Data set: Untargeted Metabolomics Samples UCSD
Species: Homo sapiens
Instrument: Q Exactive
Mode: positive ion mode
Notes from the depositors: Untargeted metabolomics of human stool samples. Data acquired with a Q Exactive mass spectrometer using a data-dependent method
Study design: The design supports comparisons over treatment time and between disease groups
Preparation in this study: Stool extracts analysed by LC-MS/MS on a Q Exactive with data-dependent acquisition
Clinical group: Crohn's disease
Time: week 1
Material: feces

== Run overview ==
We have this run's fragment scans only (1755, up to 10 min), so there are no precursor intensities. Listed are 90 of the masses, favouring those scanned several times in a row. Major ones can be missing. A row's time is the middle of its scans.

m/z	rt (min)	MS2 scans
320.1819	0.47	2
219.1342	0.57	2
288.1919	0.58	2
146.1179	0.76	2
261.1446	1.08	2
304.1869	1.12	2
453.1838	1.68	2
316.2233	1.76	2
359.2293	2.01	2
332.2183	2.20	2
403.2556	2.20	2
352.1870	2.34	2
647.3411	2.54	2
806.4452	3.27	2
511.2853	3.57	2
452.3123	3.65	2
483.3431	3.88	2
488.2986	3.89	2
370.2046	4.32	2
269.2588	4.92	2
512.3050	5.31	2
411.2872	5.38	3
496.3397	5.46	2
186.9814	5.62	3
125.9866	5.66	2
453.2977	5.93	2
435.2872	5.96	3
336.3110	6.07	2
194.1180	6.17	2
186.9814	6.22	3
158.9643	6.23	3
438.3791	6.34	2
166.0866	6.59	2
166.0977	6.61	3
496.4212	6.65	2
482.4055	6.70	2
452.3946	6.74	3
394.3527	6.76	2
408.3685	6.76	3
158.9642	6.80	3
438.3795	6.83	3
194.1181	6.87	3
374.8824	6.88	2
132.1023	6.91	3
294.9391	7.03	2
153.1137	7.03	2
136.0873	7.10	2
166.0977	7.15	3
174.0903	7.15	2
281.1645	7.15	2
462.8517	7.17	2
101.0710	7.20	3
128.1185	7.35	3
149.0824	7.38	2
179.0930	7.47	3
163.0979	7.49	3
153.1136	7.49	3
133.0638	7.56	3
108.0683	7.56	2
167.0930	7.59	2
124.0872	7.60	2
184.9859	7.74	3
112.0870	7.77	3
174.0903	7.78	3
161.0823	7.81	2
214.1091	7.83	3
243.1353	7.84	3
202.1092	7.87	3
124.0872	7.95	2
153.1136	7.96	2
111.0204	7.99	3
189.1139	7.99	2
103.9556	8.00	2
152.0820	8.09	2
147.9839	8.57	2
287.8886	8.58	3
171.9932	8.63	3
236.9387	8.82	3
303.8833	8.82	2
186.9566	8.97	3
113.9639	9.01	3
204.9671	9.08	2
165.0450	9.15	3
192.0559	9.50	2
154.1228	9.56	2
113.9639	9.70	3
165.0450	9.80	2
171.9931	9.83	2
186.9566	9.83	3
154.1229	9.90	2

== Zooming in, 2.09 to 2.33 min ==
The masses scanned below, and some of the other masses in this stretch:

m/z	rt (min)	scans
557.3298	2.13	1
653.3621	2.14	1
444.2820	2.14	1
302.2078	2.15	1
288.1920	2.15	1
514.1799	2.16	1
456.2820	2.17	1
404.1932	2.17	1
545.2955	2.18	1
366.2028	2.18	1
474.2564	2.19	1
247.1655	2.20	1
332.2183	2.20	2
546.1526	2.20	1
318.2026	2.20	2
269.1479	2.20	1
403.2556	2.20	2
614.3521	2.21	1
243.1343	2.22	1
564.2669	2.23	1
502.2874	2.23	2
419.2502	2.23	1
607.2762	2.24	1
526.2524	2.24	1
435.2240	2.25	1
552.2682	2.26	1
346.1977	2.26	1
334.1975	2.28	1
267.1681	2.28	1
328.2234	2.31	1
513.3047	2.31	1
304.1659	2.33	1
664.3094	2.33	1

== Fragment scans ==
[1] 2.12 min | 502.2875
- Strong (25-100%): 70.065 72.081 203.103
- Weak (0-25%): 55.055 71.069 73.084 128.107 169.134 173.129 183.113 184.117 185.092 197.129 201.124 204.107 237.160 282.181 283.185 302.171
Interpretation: C22H40N5O8+; most likely C22H39N5O8 as [M+H]+. No structure assigned. Estimated probability 0.96. Class: Polypeptides.
Peak formulas, by exact mass: 70.065 = C4H8N+; 72.081 = C4H10N+; 183.113 = C9H15N2O2+; 203.103 = C8H15N2O4+; 282.181 = C14H24N3O3+; 302.171 = C13H24N3O5+

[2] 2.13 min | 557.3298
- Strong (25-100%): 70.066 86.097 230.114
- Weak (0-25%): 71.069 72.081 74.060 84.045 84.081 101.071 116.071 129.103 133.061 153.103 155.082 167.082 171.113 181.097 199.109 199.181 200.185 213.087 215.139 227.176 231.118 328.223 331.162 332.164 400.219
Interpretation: C25H45N6O8+; most likely C25H44N6O8 as [M+H]+. No structure assigned. Estimated probability 0.99.
Peak formulas, by exact mass: 70.066 = C4H8N+; 72.081 = C4H10N+; 86.097 = C5H12N+; 129.103 = C6H13N2O+; 133.061 = C4H9N2O3+; 171.113 = C8H15N2O2+; 199.109 = C9H15N2O3+; 199.181 = C11H23N2O+; 213.087 = C9H13N2O4+; 227.176 = C12H23N2O2+; 230.114 = C9H16N3O4+; 331.162 = C13H23N4O6+

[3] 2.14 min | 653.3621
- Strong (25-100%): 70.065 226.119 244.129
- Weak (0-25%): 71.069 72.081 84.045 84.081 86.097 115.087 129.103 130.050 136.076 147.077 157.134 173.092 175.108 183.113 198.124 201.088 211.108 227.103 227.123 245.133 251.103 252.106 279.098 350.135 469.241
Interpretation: C29H49N8O9+; most likely C29H48N8O9 as [M+H]+. No structure assigned. Estimated probability 0.97. Class: Polypeptides.
Peak formulas, by exact mass: 70.065 = C4H8N+; 72.081 = C4H10N+; 86.097 = C5H12N+; 115.087 = C5H11N2O+; 130.050 = C5H8NO3+; 136.076 = C8H10NO+; 147.077 = C5H11N2O3+; 198.124 = C9H16N3O2+; 201.088 = C8H13N2O4+; 226.119 = C10H16N3O3+; 227.103 = C10H15N2O4+; 244.129 = C10H18N3O4+; 251.103 = C12H15N2O4+; 279.098 = C13H15N2O5+; 469.241 = C20H33N6O7+

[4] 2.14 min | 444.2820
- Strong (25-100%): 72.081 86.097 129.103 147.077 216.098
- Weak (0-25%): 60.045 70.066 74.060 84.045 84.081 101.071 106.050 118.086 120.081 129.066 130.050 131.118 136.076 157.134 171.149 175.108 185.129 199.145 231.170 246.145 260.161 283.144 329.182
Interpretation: Composition C20H38N5O6+; not identified further. Another ion of the same compound would help confirm this. Estimated probability 0.97.
Peak formulas, by exact mass: 60.045 = C2H6NO+; 70.066 = C4H8N+; 72.081 = C4H10N+; 74.060 = C3H8NO+; 84.045 = C4H6NO+; 84.081 = C5H10N+; 86.097 = C5H12N+; 101.071 = C4H9N2O+; 106.050 = C3H8NO3+; 118.086 = C5H12NO2+; 120.081 = C8H10N+; 129.066 = C5H9N2O2+; 129.103 = C6H13N2O+; 130.050 = C5H8NO3+; 131.118 = C6H15N2O+; 136.076 = C8H10NO+; 147.077 = C5H11N2O3+; 157.134 = C8H17N2O+; 171.149 = C9H19N2O+; 175.108 = C7H15N2O3+; 185.129 = C9H17N2O2+; 199.145 = C10H19N2O2+; 216.098 = C8H14N3O4+; 231.170 = C11H23N2O3+; 246.145 = C10H20N3O4+; 260.161 = C11H22N3O4+; 283.144 = C17H19N2O2+; 329.182 = C14H25N4O5+

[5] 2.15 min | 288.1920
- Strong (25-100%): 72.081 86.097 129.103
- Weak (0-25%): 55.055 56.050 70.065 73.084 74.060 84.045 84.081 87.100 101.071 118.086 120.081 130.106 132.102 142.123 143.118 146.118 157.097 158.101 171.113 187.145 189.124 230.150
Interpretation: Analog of ValylIsoleucine (CCC(C)C(NC(=O)C(N)C(C)C)C(=O)O); mass difference +57.0215, +C2H3NO. That gives C13H25N3O4 ([M+H]+). The scaffold is a hypothesis.
Peak formulas, by exact mass: 55.055 = C4H7+; 70.065 = C4H8N+; 72.081 = C4H10N+; 74.060 = C3H8NO+; 84.081 = C5H10N+; 86.097 = C5H12N+; 129.103 = C6H13N2O+; 132.102 = C6H14NO2+; 143.118 = C7H15N2O+; 189.124 = C8H17N2O3+

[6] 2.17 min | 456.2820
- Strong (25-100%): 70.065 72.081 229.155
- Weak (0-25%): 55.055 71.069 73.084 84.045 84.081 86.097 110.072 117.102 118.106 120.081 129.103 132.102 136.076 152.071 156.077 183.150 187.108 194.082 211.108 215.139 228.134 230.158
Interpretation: Composition C21H38N5O6+; not identified further. Estimated probability 1.00.
Peak formulas, by exact mass: 70.065 = C4H8N+; 72.081 = C4H10N+; 84.081 = C5H10N+; 86.097 = C5H12N+; 117.102 = C5H13N2O+; 129.103 = C6H13N2O+; 194.082 = C10H12NO3+; 211.108 = C10H15N2O3+; 228.134 = C10H18N3O3+; 229.155 = C11H21N2O3+

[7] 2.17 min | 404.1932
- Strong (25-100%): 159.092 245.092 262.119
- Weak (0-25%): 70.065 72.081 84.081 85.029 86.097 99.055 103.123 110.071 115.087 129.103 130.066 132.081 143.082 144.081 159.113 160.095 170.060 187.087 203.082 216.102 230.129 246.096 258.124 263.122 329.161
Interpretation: C19H26N5O5+; most likely C19H25N5O5 as [M+H]+. No structure assigned. Estimated probability 0.98.
Peak formulas, by exact mass: 70.065 = C4H8N+; 72.081 = C4H10N+; 86.097 = C5H12N+; 115.087 = C5H11N2O+; 130.066 = C9H8N+; 132.081 = C9H10N+; 143.082 = C6H11N2O2+; 144.081 = C10H10N+; 159.092 = C10H11N2+; 170.060 = C11H8NO+; 187.087 = C11H11N2O+; 245.092 = C13H13N2O3+; 258.124 = C14H16N3O2+; 262.119 = C13H16N3O3+
Chance of each structure for C19H25N5O5 [M+H]+: CC(N)C(=O)NC(C)C(=O)NC(Cc1c[nH]c2ccccc12)C(=O)NCC(=O)O (in silico), p=0.22; none of these, p=0.78

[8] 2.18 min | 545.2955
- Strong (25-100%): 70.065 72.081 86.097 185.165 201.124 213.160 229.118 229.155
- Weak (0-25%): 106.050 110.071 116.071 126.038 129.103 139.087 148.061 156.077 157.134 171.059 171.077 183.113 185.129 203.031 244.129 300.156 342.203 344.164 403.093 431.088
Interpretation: Low-mass fragments fit 171.077 C7H11N2O3+, 157.134 C8H17N2O+, 156.077 C6H10N3O2+, 148.061 C5H10NO4+, 139.087 C7H11N2O+, 129.103 C6H13N2O+, 116.071 C5H10NO2+, 110.071 C5H8N3+, 106.050 C3H8NO3+, 86.097 C5H12N+, 72.081 C4H10N+, 70.065 C4H8N+. Often a marker: 86.097 (leucine or isoleucine immonium), 70.065 (proline immonium); isomers are possible.

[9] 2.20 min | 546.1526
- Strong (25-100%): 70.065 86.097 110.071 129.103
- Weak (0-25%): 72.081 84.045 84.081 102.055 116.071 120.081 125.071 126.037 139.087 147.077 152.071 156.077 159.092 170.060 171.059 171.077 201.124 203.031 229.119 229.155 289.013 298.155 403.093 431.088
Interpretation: Low-mass fragments fit 171.077 C7H11N2O3+, 159.092 C10H11N2+, 156.077 C6H10N3O2+, 147.077 C5H11N2O3+, 139.087 C7H11N2O+, 129.103 C6H13N2O+, 125.071 C6H9N2O+, 120.081 C8H10N+, 116.071 C5H10NO2+, 110.071 C5H8N3+, 102.055 C4H8NO2+, 86.097 C5H12N+, 84.081 C5H10N+, 84.045 C4H6NO+, 72.081 C4H10N+, 70.065 C4H8N+. Often a marker: 110.071 (histidine immonium), 86.097 (leucine or isoleucine immonium), 84.081 (lysine or pipecolate immonium); isomers are possible.

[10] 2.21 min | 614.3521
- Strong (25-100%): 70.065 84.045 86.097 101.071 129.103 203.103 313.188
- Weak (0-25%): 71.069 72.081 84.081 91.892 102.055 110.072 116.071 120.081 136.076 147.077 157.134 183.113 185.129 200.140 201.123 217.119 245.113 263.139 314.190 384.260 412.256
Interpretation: Ion formula probably C27H48N7O9+. Another ion of the same compound would help confirm this. Estimated probability 0.63.
Peak formulas, by exact mass: 70.065 = C4H8N+; 72.081 = C4H10N+; 84.045 = C4H6NO+; 84.081 = C5H10N+; 86.097 = C5H12N+; 101.071 = C4H9N2O+; 102.055 = C4H8NO2+; 110.072 = C5H8N3+; 116.071 = C5H10NO2+; 120.081 = C8H10N+; 129.103 = C6H13N2O+; 136.076 = C8H10NO+; 147.077 = C5H11N2O3+; 157.134 = C8H17N2O+; 183.113 = C9H15N2O2+; 185.129 = C9H17N2O2+; 200.140 = C9H18N3O2+; 201.123 = C9H17N2O3+; 217.119 = C9H17N2O4+; 245.113 = C10H17N2O5+; 263.139 = C14H19N2O3+; 313.188 = C14H25N4O4+; 384.260 = C17H38NO8+; 412.256 = C19H34N5O5+

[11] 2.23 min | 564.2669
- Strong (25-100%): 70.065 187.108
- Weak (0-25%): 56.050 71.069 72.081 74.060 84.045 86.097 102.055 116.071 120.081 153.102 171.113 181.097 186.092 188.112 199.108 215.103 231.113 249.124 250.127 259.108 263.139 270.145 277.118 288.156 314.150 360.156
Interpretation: C26H38N5O9+; most likely C26H37N5O9 as [M+H]+. No structure assigned. Estimated probability 1.00. Class: Polypeptides.
Peak formulas, by exact mass: 70.065 = C4H8N+; 74.060 = C3H8NO+; 84.045 = C4H6NO+; 120.081 = C8H10N+; 153.102 = C8H13N2O+; 187.108 = C8H15N2O3+; 231.113 = C13H15N2O2+; 249.124 = C13H17N2O3+; 277.118 = C14H17N2O4+; 288.156 = C12H22N3O5+
Chance of each structure for C26H37N5O9 [M+H]+: CC(NC(=O)C1CCCN1C(=O)C(NC(=O)C(Cc1ccccc1)NC(=O)C(N)CCC(=O)O)C(C)O)C(=O)O (in silico), p=0.20; none of these, p=0.80

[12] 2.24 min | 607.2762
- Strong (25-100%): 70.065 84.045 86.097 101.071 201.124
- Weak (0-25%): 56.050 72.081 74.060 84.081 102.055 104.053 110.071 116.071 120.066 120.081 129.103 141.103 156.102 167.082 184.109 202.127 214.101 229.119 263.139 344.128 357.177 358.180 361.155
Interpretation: C24H43N6O10S+; most likely C24H42N6O10S as [M+H]+. No structure assigned. Estimated probability 0.97. Class: Carboxylic acids and derivatives.
Peak formulas, by exact mass: 56.050 = C3H6N+; 70.065 = C4H8N+; 72.081 = C4H10N+; 74.060 = C3H8NO+; 84.045 = C4H6NO+; 84.081 = C5H10N+; 86.097 = C5H12N+; 101.071 = C4H9N2O+; 102.055 = C4H8NO2+; 104.053 = C4H10NS+; 110.071 = C5H8N3+; 116.071 = C5H10NO2+; 120.066 = C4H10NO3+; 120.081 = C8H10N+; 129.103 = C6H13N2O+; 141.103 = C7H13N2O+; 156.102 = C8H14NO2+; 167.082 = C8H11N2O2+; 184.109 = C8H14N3O2+; 201.124 = C9H17N2O3+; 214.101 = C9H16N3OS+; 229.119 = C10H17N2O4+; 263.139 = C14H19N2O3+; 344.128 = C14H22N3O5S+; 361.155 = C14H25N4O5S+

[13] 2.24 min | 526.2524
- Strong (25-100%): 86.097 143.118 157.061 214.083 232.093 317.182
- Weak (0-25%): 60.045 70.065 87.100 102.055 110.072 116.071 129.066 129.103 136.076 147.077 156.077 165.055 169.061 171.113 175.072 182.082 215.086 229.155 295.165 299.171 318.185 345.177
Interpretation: Low-mass fragments fit 171.113 C8H15N2O2+, 169.061 C7H9N2O3+, 157.061 C6H9N2O3+, 156.077 C6H10N3O2+, 147.077 C5H11N2O3+, 143.118 C7H15N2O+, 136.076 C8H10NO+, 129.103 C6H13N2O+, 129.066 C5H9N2O2+, 116.071 C5H10NO2+, 110.072 C5H8N3+, 102.055 C4H8NO2+, 86.097 C5H12N+, 70.065 C4H8N+, 60.045 C2H6NO+. Often a marker: 136.076 (tyrosine immonium), 86.097 (leucine or isoleucine immonium); isomers are possible.

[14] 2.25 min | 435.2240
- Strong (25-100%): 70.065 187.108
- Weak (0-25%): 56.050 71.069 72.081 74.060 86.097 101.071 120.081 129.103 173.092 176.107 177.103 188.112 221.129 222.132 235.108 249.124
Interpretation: C21H31N4O6+; most likely C21H30N4O6 as [M+H]+. No structure assigned. Estimated probability 0.97.
Peak formulas, by exact mass: 70.065 = C4H8N+; 86.097 = C5H12N+; 101.071 = C4H9N2O+; 120.081 = C8H10N+; 173.092 = C7H13N2O3+; 187.108 = C8H15N2O3+; 221.129 = C12H17N2O2+
Chance of each structure for C21H30N4O6 [M+H]+: CC(NC(=O)C1CCCN1C(=O)C(Cc1ccccc1)NC(=O)C(N)C(C)O)C(=O)O (in silico), p=0.11; CC(NC(=O)C1CCCN1C(=O)C(NC(=O)C(N)Cc1ccccc1)C(C)O)C(=O)O (in silico), p=0.05; none of these, p=0.84

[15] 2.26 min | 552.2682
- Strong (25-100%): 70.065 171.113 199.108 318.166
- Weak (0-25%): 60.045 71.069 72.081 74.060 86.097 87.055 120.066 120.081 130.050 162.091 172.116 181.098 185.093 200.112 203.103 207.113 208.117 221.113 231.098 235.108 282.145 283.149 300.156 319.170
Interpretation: C25H38N5O9+; most likely C25H37N5O9 as [M+H]+. No structure assigned. Estimated probability 0.96. Class: Polypeptides.
Peak formulas, by exact mass: 70.065 = C4H8N+; 74.060 = C3H8NO+; 86.097 = C5H12N+; 120.081 = C8H10N+; 171.113 = C8H15N2O2+; 185.093 = C8H13N2O3+; 199.108 = C9H15N2O3+; 203.103 = C8H15N2O4+; 207.113 = C11H15N2O2+; 221.113 = C8H17N2O5+; 282.145 = C13H20N3O4+; 300.156 = C13H22N3O5+; 318.166 = C13H24N3O6+
Chance of each structure for C25H37N5O9 [M+H]+: CC(O)C(NC(=O)C(NC(=O)C1CCCN1C(=O)C(Cc1ccccc1)NC(=O)C(N)CO)C(C)O)C(=O)O (in silico), p=0.20; none of these, p=0.80

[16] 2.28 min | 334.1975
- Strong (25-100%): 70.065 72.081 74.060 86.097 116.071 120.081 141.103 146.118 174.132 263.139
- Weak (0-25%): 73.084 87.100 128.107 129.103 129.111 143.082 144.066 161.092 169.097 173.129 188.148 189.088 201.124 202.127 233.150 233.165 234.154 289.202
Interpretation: C14H28N3O6+; most likely C14H27N3O6 as [M+H]+. No structure assigned. Estimated probability 0.93.
Peak formulas, by exact mass: 70.065 = C4H8N+; 72.081 = C4H10N+; 74.060 = C3H8NO+; 86.097 = C5H12N+; 116.071 = C5H10NO2+; 120.081 = C8H10N+; 128.107 = C7H14NO+; 129.103 = C6H13N2O+; 141.103 = C7H13N2O+; 143.082 = C6H11N2O2+; 144.066 = C6H10NO3+; 146.118 = C7H16NO2+; 161.092 = C6H13N2O3+; 169.097 = C8H13N2O2+; 173.129 = C8H17N2O2+; 189.088 = C7H13N2O4+; 201.124 = C9H17N2O3+; 233.150 = C10H21N2O4+; 263.139 = C14H19N2O3+

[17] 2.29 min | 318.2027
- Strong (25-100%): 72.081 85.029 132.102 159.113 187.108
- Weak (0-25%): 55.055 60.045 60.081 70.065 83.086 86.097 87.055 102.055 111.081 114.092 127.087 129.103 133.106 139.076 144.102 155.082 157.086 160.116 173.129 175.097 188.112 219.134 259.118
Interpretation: Ion formula probably C14H28N3O5+. Estimated probability 0.67.
Peak formulas, by exact mass: 60.045 = C2H6NO+; 60.081 = C3H10N+; 70.065 = C4H8N+; 72.081 = C4H10N+; 83.086 = C6H11+; 85.029 = C4H5O2+; 86.097 = C5H12N+; 87.055 = C3H7N2O+; 111.081 = C7H11O+; 114.092 = C6H12NO+; 127.087 = C6H11N2O+; 132.102 = C6H14NO2+; 139.076 = C8H11O2+; 157.086 = C8H13O3+; 159.113 = C7H15N2O2+; 173.129 = C8H17N2O2+; 175.097 = C8H15O4+; 187.108 = C8H15N2O3+; 219.134 = C9H19N2O4+
Chance of each structure for C14H27N3O5 [M+H]+: Ser-Val-Ile, CCC(C)C(NC(=O)C(NC(=O)C(N)CO)C(C)C)C(=O)O, p=0.14; Ser-Val-Leu, CC(C)CC(NC(=O)C(NC(=O)C(N)CO)C(C)C)C(=O)O, p=0.11; Val-Ser-Leu, CC(C)CC(NC(=O)C(CO)NC(=O)C(N)C(C)C)C(=O)O, p=0.10; Val-Ser-Ile, CCC(C)C(NC(=O)C(CO)NC(=O)C(N)C(C)C)C(=O)O, p=0.10; none of these, p=0.55

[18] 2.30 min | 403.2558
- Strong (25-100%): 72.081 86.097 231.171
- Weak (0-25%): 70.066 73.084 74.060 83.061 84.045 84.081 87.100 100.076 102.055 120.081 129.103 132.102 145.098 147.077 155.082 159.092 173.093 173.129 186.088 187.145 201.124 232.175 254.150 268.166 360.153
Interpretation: C18H35N4O6+; most likely C18H34N4O6 as [M+H]+. No structure assigned. Estimated probability 0.95.
Peak formulas, by exact mass: 70.066 = C4H8N+; 72.081 = C4H10N+; 74.060 = C3H8NO+; 83.061 = C4H7N2+; 84.045 = C4H6NO+; 84.081 = C5H10N+; 86.097 = C5H12N+; 100.076 = C5H10NO+; 102.055 = C4H8NO2+; 120.081 = C8H10N+; 129.103 = C6H13N2O+; 132.102 = C6H14NO2+; 145.098 = C6H13N2O2+; 147.077 = C5H11N2O3+; 155.082 = C7H11N2O2+; 159.092 = C10H11N2+; 173.093 = C7H13N2O3+; 173.129 = C8H17N2O2+; 187.145 = C9H19N2O2+; 201.124 = C9H17N2O3+; 231.171 = C11H23N2O3+; 254.150 = C12H20N3O3+; 268.166 = C13H22N3O3+

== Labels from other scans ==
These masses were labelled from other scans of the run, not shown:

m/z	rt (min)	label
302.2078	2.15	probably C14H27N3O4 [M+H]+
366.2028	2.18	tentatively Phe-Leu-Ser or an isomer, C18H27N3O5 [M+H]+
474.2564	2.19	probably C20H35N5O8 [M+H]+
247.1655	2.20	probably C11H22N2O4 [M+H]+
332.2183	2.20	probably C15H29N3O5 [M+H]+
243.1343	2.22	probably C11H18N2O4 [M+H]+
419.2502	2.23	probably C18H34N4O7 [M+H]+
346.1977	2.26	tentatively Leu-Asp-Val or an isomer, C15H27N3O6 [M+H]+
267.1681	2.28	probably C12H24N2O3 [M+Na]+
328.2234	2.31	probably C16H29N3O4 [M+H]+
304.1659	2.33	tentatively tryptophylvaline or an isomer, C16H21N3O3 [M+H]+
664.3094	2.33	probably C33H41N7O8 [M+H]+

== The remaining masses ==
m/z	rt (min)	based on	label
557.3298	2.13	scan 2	probably C25H44N6O8 [M+H]+
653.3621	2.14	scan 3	probably C29H48N8O9 [M+H]+
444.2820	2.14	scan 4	probably C20H38N5O6+
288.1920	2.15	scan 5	probably C13H25N3O4 [M+H]+
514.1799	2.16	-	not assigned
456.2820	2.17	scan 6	C21H38N5O6+
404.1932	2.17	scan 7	probably C19H25N5O5 [M+H]+
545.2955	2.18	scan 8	not assigned
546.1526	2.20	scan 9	not assigned
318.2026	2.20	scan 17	tentatively C14H28N3O5+
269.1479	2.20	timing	probably [M+Na]+ of the molecule that gives 247.1655 (C11H22N2O4)
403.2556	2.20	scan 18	probably C18H34N4O6 [M+H]+
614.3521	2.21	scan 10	tentatively C27H48N7O9+
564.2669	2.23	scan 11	probably C26H37N5O9 [M+H]+
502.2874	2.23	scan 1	probably C22H39N5O8 [M+H]+
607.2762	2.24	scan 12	probably C24H42N6O10S [M+H]+
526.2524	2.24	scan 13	not assigned
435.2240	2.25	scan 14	probably C21H30N4O6 [M+H]+
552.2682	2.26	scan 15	probably C25H37N5O9 [M+H]+
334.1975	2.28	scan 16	probably C14H27N3O6 [M+H]+
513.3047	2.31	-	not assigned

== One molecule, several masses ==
- At 2.20 min, 2 masses probably come from one molecule, C11H22N2O4: 247.1655 [M+H]+ and 269.1479 [M+Na]+.